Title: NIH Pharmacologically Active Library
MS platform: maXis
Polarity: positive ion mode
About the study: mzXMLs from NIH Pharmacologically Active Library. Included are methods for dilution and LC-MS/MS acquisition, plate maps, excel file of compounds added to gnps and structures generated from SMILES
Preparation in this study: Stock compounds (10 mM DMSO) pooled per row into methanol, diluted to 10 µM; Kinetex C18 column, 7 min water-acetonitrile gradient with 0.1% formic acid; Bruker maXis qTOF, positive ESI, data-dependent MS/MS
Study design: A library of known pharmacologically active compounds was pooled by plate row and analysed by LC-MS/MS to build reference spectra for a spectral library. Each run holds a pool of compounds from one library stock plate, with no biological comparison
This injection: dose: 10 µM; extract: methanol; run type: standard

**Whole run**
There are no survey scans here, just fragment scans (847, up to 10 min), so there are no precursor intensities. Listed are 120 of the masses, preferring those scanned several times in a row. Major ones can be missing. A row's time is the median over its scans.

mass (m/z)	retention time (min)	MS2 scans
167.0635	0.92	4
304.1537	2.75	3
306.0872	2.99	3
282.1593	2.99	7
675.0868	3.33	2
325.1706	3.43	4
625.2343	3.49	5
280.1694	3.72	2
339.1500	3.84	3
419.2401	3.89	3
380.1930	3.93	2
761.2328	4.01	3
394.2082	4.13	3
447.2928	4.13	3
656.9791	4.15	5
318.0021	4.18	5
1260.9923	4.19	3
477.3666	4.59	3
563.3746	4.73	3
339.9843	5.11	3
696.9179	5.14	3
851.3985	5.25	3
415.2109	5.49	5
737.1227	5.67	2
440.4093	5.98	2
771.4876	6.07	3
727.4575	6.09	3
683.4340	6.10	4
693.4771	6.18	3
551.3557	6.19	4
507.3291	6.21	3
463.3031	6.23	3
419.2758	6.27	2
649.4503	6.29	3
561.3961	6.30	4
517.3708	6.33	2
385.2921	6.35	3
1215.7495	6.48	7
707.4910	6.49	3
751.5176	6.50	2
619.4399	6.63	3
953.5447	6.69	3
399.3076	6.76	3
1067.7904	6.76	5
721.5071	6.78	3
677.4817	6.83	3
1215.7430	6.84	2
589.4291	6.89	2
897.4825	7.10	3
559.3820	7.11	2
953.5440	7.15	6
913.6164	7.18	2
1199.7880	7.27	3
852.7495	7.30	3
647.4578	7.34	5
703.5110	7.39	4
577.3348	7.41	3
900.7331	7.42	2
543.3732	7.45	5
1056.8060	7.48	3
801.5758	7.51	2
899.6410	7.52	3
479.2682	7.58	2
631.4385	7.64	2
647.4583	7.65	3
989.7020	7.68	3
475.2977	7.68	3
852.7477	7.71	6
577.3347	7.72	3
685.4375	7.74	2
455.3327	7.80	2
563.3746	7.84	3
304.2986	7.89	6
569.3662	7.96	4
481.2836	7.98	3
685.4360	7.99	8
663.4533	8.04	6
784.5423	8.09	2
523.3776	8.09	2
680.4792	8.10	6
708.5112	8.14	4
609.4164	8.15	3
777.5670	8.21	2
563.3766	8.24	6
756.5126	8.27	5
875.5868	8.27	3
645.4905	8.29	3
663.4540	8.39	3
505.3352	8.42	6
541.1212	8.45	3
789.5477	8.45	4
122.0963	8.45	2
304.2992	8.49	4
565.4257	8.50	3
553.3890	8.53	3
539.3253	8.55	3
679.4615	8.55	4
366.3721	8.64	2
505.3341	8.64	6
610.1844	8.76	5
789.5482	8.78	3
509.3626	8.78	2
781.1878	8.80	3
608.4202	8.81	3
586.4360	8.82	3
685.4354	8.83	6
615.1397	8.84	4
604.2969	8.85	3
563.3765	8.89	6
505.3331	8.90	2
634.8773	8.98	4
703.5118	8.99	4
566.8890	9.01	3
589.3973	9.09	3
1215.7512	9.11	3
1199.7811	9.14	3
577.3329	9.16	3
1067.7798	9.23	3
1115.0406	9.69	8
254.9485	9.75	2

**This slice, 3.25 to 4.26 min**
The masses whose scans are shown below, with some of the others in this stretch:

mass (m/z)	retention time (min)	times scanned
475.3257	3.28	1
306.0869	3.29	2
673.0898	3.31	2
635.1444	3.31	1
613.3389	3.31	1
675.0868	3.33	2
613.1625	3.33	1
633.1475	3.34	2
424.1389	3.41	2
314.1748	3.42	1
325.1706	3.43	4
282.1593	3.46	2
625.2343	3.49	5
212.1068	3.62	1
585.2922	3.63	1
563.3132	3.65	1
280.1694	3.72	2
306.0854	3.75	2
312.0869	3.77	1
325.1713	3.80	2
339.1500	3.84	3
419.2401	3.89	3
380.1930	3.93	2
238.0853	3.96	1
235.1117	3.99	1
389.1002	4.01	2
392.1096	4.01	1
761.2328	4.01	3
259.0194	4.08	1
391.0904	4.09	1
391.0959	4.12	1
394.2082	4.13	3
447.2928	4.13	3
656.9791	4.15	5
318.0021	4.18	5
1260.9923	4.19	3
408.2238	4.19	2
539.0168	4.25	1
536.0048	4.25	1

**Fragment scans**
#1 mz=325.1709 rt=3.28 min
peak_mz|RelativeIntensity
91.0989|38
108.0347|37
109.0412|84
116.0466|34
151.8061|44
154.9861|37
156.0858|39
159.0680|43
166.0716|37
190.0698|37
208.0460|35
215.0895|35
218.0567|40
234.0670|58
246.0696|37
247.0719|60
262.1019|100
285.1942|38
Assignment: [M+H]+ of C20H21FN2O; best candidate, uncertain: Citalopram, CN(C)CCCC1(c2ccc(F)cc2)OCc2cc(C#N)ccc21. Some main peaks are unassigned, so the spectrum may be mixed.

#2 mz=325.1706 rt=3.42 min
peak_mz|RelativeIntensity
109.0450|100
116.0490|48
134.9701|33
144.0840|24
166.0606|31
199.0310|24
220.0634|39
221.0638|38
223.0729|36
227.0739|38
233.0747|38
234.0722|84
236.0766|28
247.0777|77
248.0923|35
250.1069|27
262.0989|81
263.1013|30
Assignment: [M+H]+ of C20H21FN2O; best candidate, uncertain: Citalopram, CN(C)CCCC1(c2ccc(F)cc2)OCc2cc(C#N)ccc21.

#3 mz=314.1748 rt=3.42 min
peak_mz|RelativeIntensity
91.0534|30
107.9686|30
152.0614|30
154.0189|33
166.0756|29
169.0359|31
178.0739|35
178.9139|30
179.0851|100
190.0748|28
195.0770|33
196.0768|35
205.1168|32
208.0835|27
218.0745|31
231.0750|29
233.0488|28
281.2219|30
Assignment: Tentative composition C19H24NO3+. Some main peaks are unassigned, so the spectrum may be mixed.

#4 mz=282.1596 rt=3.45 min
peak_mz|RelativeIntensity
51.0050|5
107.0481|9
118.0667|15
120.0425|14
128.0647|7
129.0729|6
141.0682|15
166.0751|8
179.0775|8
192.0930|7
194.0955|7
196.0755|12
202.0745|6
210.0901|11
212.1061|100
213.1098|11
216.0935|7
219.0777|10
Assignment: [M+H]+ of C17H19N3O; best candidate, uncertain: Phentolamine, Cc1ccc(N(CC2=NCCN2)c2cccc(O)c2)cc1. Confidence 0.61.
Peak assignments: 107.0481 C7H7O+; 120.0425 C7H6NO+; 141.0682 C11H9+; 194.0955 C14H12N+ (loss of C3H8N2O); 196.0755 C13H10NO+ (loss of C4H10N2); 210.0901 C14H12NO+ (loss of C3H8N2); 212.1061 C14H14NO+ (loss of C3H6N2)
Ranked candidates for C17H19N3O [M+H]+: 0.61 Phentolamine, Cc1ccc(N(CC2=NCCN2)c2cccc(O)c2)cc1; 0.04 Cc1ccc(N(CC2=NCCN2)c2ccc(O)cc2)cc1; 0.35 something else

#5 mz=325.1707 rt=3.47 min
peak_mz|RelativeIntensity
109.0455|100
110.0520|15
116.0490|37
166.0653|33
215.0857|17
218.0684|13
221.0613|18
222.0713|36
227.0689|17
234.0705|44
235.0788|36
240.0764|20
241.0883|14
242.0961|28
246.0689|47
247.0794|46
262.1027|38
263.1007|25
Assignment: [M+H]+ of C20H21FN2O, probably Citalopram, CN(C)CCCC1(c2ccc(F)cc2)OCc2cc(C#N)ccc21. Confidence 0.83. Likely class: Benzene and substituted derivatives.
Peak assignments: 109.0455 C7H6F+ fluorobenzyl; 222.0713 C15H9FN+; 242.0961 C15H13FNO+ (loss of C5H9N); 262.1027 C18H13FN+
Ranked candidates for C20H21FN2O [M+H]+: 0.83 Citalopram, CN(C)CCCC1(c2ccc(F)cc2)OCc2cc(C#N)ccc21; 0.17 something else

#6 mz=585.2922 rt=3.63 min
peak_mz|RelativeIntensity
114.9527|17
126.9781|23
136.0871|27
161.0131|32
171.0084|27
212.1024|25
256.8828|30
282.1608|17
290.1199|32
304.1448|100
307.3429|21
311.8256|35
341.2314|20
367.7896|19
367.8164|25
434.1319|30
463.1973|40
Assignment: [2M+Na]+ of C17H19N3O; a weak lead is Phentolamine, Cc1ccc(N(CC2=NCCN2)c2cccc(O)c2)cc1 or something close to it. This ion alone may not settle the call. Confidence 0.55.
Peak assignments: 136.0871 C7H10N3+; 282.1608 C17H20N3O+; 290.1199 C19H16NO2+; 304.1448 C19H18N3O+

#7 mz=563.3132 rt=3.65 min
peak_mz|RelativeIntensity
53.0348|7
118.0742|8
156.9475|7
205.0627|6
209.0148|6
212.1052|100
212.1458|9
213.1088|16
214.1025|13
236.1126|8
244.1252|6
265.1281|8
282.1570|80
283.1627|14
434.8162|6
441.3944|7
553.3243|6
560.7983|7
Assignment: Appears at about the same time as scan 6, and together they fit one molecule, C17H19N3O, as [2M+Na]+ there and [2M+H]+ here. [2M+H]+ of C17H19N3O; probably Phentolamine, Cc1ccc(N(CC2=NCCN2)c2cccc(O)c2)cc1 or a near isomer. This ion alone may not settle the call. Confidence 0.72.
Peak assignments: 212.1052 C14H14NO+; 236.1126 C10H14N5O2+; 282.1570 C17H20N3O+

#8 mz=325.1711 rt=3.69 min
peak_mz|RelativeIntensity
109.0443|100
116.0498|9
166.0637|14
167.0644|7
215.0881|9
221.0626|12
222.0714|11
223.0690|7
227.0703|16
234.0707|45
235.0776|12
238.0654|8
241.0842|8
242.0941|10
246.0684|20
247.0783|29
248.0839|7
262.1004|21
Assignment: [M+H]+ of C20H21FN2O, probably Citalopram, CN(C)CCCC1(c2ccc(F)cc2)OCc2cc(C#N)ccc21. Confidence 0.86. Likely class: Benzene and substituted derivatives.
Peak assignments: 109.0443 C7H6F+ fluorobenzyl; 166.0637 C12H8N+; 215.0881 C14H12FO+; 222.0714 C15H9FN+; 238.0654 C15H9FNO+ from *C1(c2ccc(F)cc2)OCc2cc(C#N)ccc21; 242.0941 C15H13FNO+ (loss of C5H9N); 262.1004 C18H13FN+
Ranked candidates for C20H21FN2O [M+H]+: 0.86 Citalopram, CN(C)CCCC1(c2ccc(F)cc2)OCc2cc(C#N)ccc21; 0.14 something else

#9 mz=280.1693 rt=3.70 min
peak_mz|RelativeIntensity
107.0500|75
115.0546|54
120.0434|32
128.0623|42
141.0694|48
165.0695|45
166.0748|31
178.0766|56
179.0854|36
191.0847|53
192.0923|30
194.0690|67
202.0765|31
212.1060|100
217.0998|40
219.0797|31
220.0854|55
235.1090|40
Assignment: [M+H]+ of C19H21NO; a weak lead is Doxepin, CN(C)CCC=C1c2ccccc2COc2ccccc21 or something close to it. Confidence 0.69.
Peak assignments: 107.0500 C7H7O+; 115.0546 C9H7+; 120.0434 C7H6NO+; 141.0694 C11H9+; 165.0695 C13H9+; 179.0854 C14H11+; 191.0847 C15H11+ (loss of C4H11NO); 212.1060 C14H14NO+ (loss of C5H8); 217.0998 C17H13+; 235.1090 C17H15O+ (loss of C2H7N)
Ranked candidates for C19H21NO [M+H]+: 0.43 Doxepin, CN(C)CCC=C1c2ccccc2COc2ccccc21; 0.57 something else

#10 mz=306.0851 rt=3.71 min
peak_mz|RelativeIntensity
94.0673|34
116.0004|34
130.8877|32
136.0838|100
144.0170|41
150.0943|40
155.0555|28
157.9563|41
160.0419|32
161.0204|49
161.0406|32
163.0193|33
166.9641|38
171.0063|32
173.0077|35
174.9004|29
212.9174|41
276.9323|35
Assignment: The ion is C12H13ClN7O+. Some main peaks are unassigned, so the spectrum may be mixed.

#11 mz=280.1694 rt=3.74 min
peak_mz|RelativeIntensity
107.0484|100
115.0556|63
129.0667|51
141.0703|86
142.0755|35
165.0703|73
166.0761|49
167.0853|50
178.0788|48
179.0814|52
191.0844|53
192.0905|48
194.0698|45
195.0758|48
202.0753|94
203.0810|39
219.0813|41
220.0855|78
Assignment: [M+H]+ of C19H21NO; probably Doxepin, CN(C)CCC=C1c2ccccc2COc2ccccc21 or a near isomer. Confidence 0.71. Likely class: Benzoxepines.
Peak assignments: 107.0484 C7H7O+; 115.0556 C9H7+; 141.0703 C11H9+; 165.0703 C13H9+; 167.0853 C13H11+; 191.0844 C15H11+ (loss of C4H11NO)
Ranked candidates for C19H21NO [M+H]+: 0.44 Doxepin, CN(C)CCC=C1c2ccccc2COc2ccccc21; 0.56 something else

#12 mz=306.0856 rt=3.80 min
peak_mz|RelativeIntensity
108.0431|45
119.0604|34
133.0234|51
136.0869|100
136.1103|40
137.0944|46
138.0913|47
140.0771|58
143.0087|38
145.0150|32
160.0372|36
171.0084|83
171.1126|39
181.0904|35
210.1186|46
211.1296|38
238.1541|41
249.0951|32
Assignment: [M+H]+ of C12H12ClN7O, probably N=C(NC(=O)c1nc(Cl)c(N)nc1N)Nc1ccccc1.

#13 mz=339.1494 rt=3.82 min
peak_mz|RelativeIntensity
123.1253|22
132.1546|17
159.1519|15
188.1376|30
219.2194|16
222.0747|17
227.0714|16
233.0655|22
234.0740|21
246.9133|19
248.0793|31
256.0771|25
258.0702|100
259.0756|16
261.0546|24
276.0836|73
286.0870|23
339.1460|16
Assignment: Tentative composition C20H20FN2O2+. A better scan would help confirm this. Confidence 0.72.
Peak assignments: 256.0771 C15H11FNO2+ (loss of C5H9N); 258.0702 C18H9FN+; 276.0836 C18H11FNO+; 339.1460 C20H20FN2O2+ precursor
Ranked candidates for C20H19FN2O2 [M+H]+: 0.34 CN(C)CCCC1(c2ccc(F)cc2)OC(=O)c2cc(C#N)ccc21; 0.66 something else

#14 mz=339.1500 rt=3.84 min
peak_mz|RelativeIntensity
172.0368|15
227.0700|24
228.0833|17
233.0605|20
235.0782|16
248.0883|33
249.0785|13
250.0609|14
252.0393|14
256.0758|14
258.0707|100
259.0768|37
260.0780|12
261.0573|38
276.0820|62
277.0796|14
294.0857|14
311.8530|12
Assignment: Tentative composition C20H20FN2O2+. A better scan would help confirm this. Confidence 0.72.
Peak assignments: 172.0368 C10H6NO2+; 228.0833 C14H11FNO+; 233.0605 C16H9O2+; 248.0883 C17H11FN+ (loss of C3H9NO2); 256.0758 C15H11FNO2+ (loss of C5H9N); 258.0707 C18H9FN+; 276.0820 C18H11FNO+; 277.0796 C17H10FN2O+
Ranked candidates for C20H19FN2O2 [M+H]+: 0.34 CN(C)CCCC1(c2ccc(F)cc2)OC(=O)c2cc(C#N)ccc21; 0.66 something else

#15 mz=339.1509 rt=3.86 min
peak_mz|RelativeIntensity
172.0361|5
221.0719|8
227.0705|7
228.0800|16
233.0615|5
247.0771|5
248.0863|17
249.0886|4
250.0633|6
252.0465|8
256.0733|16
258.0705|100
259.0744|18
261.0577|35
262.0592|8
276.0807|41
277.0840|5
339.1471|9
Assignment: [M+H]+ of C20H19FN2O2; best candidate, uncertain: CN(C)CCCC1(c2ccc(F)cc2)OC(=O)c2cc(C#N)ccc21. Confidence 0.51.
Peak assignments: 233.0615 C16H9O2+; 247.0771 C17H11O2+ (loss of C3H9FN2); 248.0863 C17H11FN+ (loss of C3H9NO2); 250.0633 C16H9FNO+ (loss of C4H11NO); 252.0465 C15H7FNO2+ (loss of C5H13N); 256.0733 C15H11FNO2+ (loss of C5H9N); 258.0705 C18H9FN+; 276.0807 C18H11FNO+; 339.1471 C20H20FN2O2+ precursor
Ranked candidates for C20H19FN2O2 [M+H]+: 0.51 CN(C)CCCC1(c2ccc(F)cc2)OC(=O)c2cc(C#N)ccc21; 0.49 something else

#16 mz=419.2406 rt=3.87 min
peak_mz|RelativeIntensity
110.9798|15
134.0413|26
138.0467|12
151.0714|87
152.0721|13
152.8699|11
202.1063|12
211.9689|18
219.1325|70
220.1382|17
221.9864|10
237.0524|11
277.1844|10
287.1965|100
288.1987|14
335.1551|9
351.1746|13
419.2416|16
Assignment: Tentative composition C20H31N6O4+. Confidence 0.61.
Peak assignments: 277.1844 C11H25N4O4+; 287.1965 C15H23N6+; 351.1746 C15H23N6O4+ (loss of C5H8); 419.2416 C20H31N6O4+ precursor
Ranked candidates for C20H30N6O4 [M+H]+: 0.29 OCC1OC(n2cnc3c(NC4CCCC4)nc(NC4CCCC4)nc32)C(O)C1O; 0.16 OCC1OC(n2c(NC3CCCC3)nc3c(NC4CCCC4)ncnc32)C(O)C1O; 0.55 something else

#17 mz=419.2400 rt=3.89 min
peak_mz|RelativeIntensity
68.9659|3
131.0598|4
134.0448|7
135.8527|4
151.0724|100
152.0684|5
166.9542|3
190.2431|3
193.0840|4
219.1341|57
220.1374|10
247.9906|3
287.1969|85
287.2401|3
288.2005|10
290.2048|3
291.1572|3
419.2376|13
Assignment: [M+H]+ of C20H30N6O4; a weak lead is OCC1OC(n2cnc3c(NC4CCCC4)nc(NC4CCCC4)nc32)C(O)C1O or something close to it. Confidence 0.51. Likely class: Purine nucleosides.
Peak assignments: 131.0598 C8H7N2+; 287.1969 C15H23N6+; 419.2376 C20H31N6O4+ precursor
Ranked candidates for C20H30N6O4 [M+H]+: 0.35 OCC1OC(n2cnc3c(NC4CCCC4)nc(NC4CCCC4)nc32)C(O)C1O; 0.13 OCC1OC(n2c(NC3CCCC3)nc3c(NC4CCCC4)ncnc32)C(O)C1O; 0.05 Nc1ncnc2c1nc(N(C1CCCC1)C1CCCC1)n2C1OC(CO)C(O)C1O; 0.47 something else

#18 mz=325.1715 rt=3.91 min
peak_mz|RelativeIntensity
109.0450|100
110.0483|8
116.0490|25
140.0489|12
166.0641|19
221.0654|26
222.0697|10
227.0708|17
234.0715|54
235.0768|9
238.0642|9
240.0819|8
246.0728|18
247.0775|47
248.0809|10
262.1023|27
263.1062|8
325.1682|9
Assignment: [M+H]+ of C20H21FN2O, probably Citalopram, CN(C)CCCC1(c2ccc(F)cc2)OCc2cc(C#N)ccc21. Confidence 0.87. Likely class: Benzene and substituted derivatives.
Peak assignments: 109.0450 C7H6F+ fluorobenzyl; 238.0642 C15H9FNO+ from *C1(c2ccc(F)cc2)OCc2cc(C#N)ccc21; 240.0819 C15H11FNO+ from *C1(c2ccc(F)cc2)OCc2cc(C#N)ccc21; 262.1023 C18H13FN+; 325.1682 C20H22FN2O+ precursor
Ranked candidates for C20H21FN2O [M+H]+: 0.87 Citalopram, CN(C)CCCC1(c2ccc(F)cc2)OCc2cc(C#N)ccc21; 0.13 something else

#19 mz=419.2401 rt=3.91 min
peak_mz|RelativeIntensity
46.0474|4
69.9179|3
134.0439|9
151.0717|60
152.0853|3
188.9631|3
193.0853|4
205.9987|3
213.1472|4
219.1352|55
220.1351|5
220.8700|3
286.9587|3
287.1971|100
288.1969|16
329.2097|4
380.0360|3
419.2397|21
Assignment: [M+H]+ of C20H30N6O4; a weak lead is OCC1OC(n2cnc3c(NC4CCCC4)nc(NC4CCCC4)nc32)C(O)C1O or something close to it. Confidence 0.51. Likely class: Purine nucleosides.
Peak assignments: 220.1351 C13H18NO2+; 287.1971 C15H23N6+; 419.2397 C20H31N6O4+ precursor
Ranked candidates for C20H30N6O4 [M+H]+: 0.35 OCC1OC(n2cnc3c(NC4CCCC4)nc(NC4CCCC4)nc32)C(O)C1O; 0.13 OCC1OC(n2c(NC3CCCC3)nc3c(NC4CCCC4)ncnc32)C(O)C1O; 0.05 Nc1ncnc2c1nc(N(C1CCCC1)C1CCCC1)n2C1OC(CO)C(O)C1O; 0.47 something else

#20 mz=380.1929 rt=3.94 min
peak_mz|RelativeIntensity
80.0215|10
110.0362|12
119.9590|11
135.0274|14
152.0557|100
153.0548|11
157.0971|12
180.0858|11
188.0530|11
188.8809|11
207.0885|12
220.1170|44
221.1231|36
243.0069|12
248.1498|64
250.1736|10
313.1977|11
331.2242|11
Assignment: Tentative composition C17H26N5O5+. Confidence 0.61.
Peak assignments: 135.0274 C4H7O5+; 153.0548 C8H9O3+; 157.0971 C7H13N2O2+; 221.1231 C7H17N4O4+; 248.1498 C12H18N5O+

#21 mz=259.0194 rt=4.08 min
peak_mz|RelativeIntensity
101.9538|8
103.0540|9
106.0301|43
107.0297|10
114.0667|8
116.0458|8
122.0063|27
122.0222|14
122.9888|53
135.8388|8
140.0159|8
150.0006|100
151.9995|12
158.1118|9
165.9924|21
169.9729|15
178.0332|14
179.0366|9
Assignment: [M+H]+ of C9H10N2O3S2; best candidate, uncertain: ethoxzolamide, CCOc1ccc2nc(S(N)(=O)=O)sc2c1. Confidence 0.61. Likely class: Benzothiazoles.
Peak assignments: 103.0540 C8H7+; 122.0063 C6H4NS+; 122.0222 C6H4NO2+; 140.0159 C6H6NOS+; 150.0006 C7H4NOS+; 169.9729 C6H4NOS2+ (loss of C3H7NO2); 178.0332 C9H8NOS+ (loss of H3NO2S)
Ranked candidates for C9H10N2O3S2 [M+H]+: 0.61 ethoxzolamide, CCOc1ccc2nc(S(N)(=O)=O)sc2c1; 0.09 5-ethoxy-1,3-benzothiazole-2-sulfonamide, CCOc1ccc2sc(S(N)(=O)=O)nc2c1; 0.30 something else

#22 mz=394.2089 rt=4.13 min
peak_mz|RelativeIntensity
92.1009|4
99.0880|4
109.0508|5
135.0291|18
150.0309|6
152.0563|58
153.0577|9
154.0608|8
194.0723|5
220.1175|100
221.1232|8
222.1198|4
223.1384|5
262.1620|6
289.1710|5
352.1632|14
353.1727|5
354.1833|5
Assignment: Tentative composition C18H28N5O5+. Confidence 0.68.
Peak assignments: 223.1384 C7H19N4O4+; 262.1620 C12H24NO5+; 352.1632 C15H22N5O5+ (loss of C3H6)
Ranked candidates for C18H27N5O5 [M+H]+: 0.37 Nc1nc(OCCC2CCCCC2)nc2c1ncn2C1OC(CO)C(O)C1O; 0.08 CC(C)(O)OC1CC(CO)OC1n1cnc2c(N)nc(OC3CCCC3)nc21; 0.55 something else

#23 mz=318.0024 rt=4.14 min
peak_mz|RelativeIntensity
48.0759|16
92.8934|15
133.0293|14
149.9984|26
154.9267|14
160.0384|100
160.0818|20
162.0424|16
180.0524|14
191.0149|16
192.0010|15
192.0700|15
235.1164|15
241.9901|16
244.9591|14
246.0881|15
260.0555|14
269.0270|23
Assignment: Tentative composition C11H13NO4PS2+.

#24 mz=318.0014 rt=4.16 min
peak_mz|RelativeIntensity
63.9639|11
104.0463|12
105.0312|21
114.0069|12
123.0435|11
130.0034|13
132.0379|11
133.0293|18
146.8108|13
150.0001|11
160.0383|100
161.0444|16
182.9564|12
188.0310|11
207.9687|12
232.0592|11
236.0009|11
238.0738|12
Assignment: The ion is C11H13NO4PS2+.

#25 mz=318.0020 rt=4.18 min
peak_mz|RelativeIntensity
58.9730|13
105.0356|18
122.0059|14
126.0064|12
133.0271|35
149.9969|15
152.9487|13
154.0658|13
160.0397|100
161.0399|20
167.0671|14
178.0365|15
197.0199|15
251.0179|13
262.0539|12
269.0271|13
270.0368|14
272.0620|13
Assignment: The ion is C11H13NO4PS2+.

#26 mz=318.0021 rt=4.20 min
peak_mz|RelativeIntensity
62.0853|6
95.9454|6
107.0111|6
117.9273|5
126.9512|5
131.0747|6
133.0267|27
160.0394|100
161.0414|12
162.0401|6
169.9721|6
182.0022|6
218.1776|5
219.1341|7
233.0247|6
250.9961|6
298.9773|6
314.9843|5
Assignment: The ion is C11H13NO4PS2+.

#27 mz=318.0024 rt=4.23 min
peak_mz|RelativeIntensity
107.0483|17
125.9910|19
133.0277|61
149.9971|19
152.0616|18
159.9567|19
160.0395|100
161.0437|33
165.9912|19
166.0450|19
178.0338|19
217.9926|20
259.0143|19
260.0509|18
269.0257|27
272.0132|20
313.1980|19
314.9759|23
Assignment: Tentative composition C11H13NO4PS2+.

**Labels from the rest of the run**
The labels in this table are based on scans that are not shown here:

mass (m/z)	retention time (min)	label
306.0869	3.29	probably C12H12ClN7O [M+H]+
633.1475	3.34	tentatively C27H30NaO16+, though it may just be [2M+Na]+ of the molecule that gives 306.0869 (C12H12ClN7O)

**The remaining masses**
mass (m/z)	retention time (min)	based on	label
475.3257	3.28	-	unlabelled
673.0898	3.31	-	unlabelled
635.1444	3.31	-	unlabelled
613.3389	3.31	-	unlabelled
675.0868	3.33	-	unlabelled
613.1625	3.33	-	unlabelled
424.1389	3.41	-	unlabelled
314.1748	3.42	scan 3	tentatively C19H24NO3+ (the spectrum may be mixed)
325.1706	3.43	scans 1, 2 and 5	likely Citalopram, C20H21FN2O [M+H]+
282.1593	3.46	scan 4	tentatively Phentolamine, C17H19N3O [M+H]+
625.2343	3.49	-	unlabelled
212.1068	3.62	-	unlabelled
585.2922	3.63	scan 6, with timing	probably [2M+Na]+ of the molecule that gives 563.3132 (likely Phentolamine or an isomer)
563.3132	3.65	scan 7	likely Phentolamine or an isomer, C17H19N3O [2M+H]+
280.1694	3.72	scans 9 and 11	likely Doxepin or an isomer, C19H21NO [M+H]+
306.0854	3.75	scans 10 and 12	likely N=C(NC(=O)c1nc(Cl)c(N)nc1N)Nc1ccccc1, C12H12ClN7O [M+H]+
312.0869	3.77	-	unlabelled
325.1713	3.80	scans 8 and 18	likely Citalopram, C20H21FN2O [M+H]+
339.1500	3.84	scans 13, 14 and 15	tentatively CN(C)CCCC1(c2ccc(F)cc2)OC(=O)c2cc(C#N)ccc21, C20H19FN2O2 [M+H]+
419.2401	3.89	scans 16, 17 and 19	tentatively OCC1OC(n2cnc3c(NC4CCCC4)nc(NC4CCCC4)nc32)C(O)C1O or an isomer, C20H30N6O4 [M+H]+
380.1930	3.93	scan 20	tentatively C17H26N5O5+
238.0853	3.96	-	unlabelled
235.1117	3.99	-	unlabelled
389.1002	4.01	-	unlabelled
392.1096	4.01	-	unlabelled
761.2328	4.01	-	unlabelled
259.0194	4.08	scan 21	tentatively ethoxzolamide, C9H10N2O3S2 [M+H]+
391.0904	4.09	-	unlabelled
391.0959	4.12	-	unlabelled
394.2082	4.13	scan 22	tentatively C18H28N5O5+
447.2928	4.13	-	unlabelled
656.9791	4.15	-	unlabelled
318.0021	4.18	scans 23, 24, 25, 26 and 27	tentatively C11H13NO4PS2+
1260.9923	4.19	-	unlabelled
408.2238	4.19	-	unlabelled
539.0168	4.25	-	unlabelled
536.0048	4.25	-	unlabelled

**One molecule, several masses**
- At 3.65 min, 2 masses probably come from one molecule, likely Phentolamine or an isomer (C17H19N3O): 563.3132 [2M+H]+ and 585.2922 [2M+Na]+.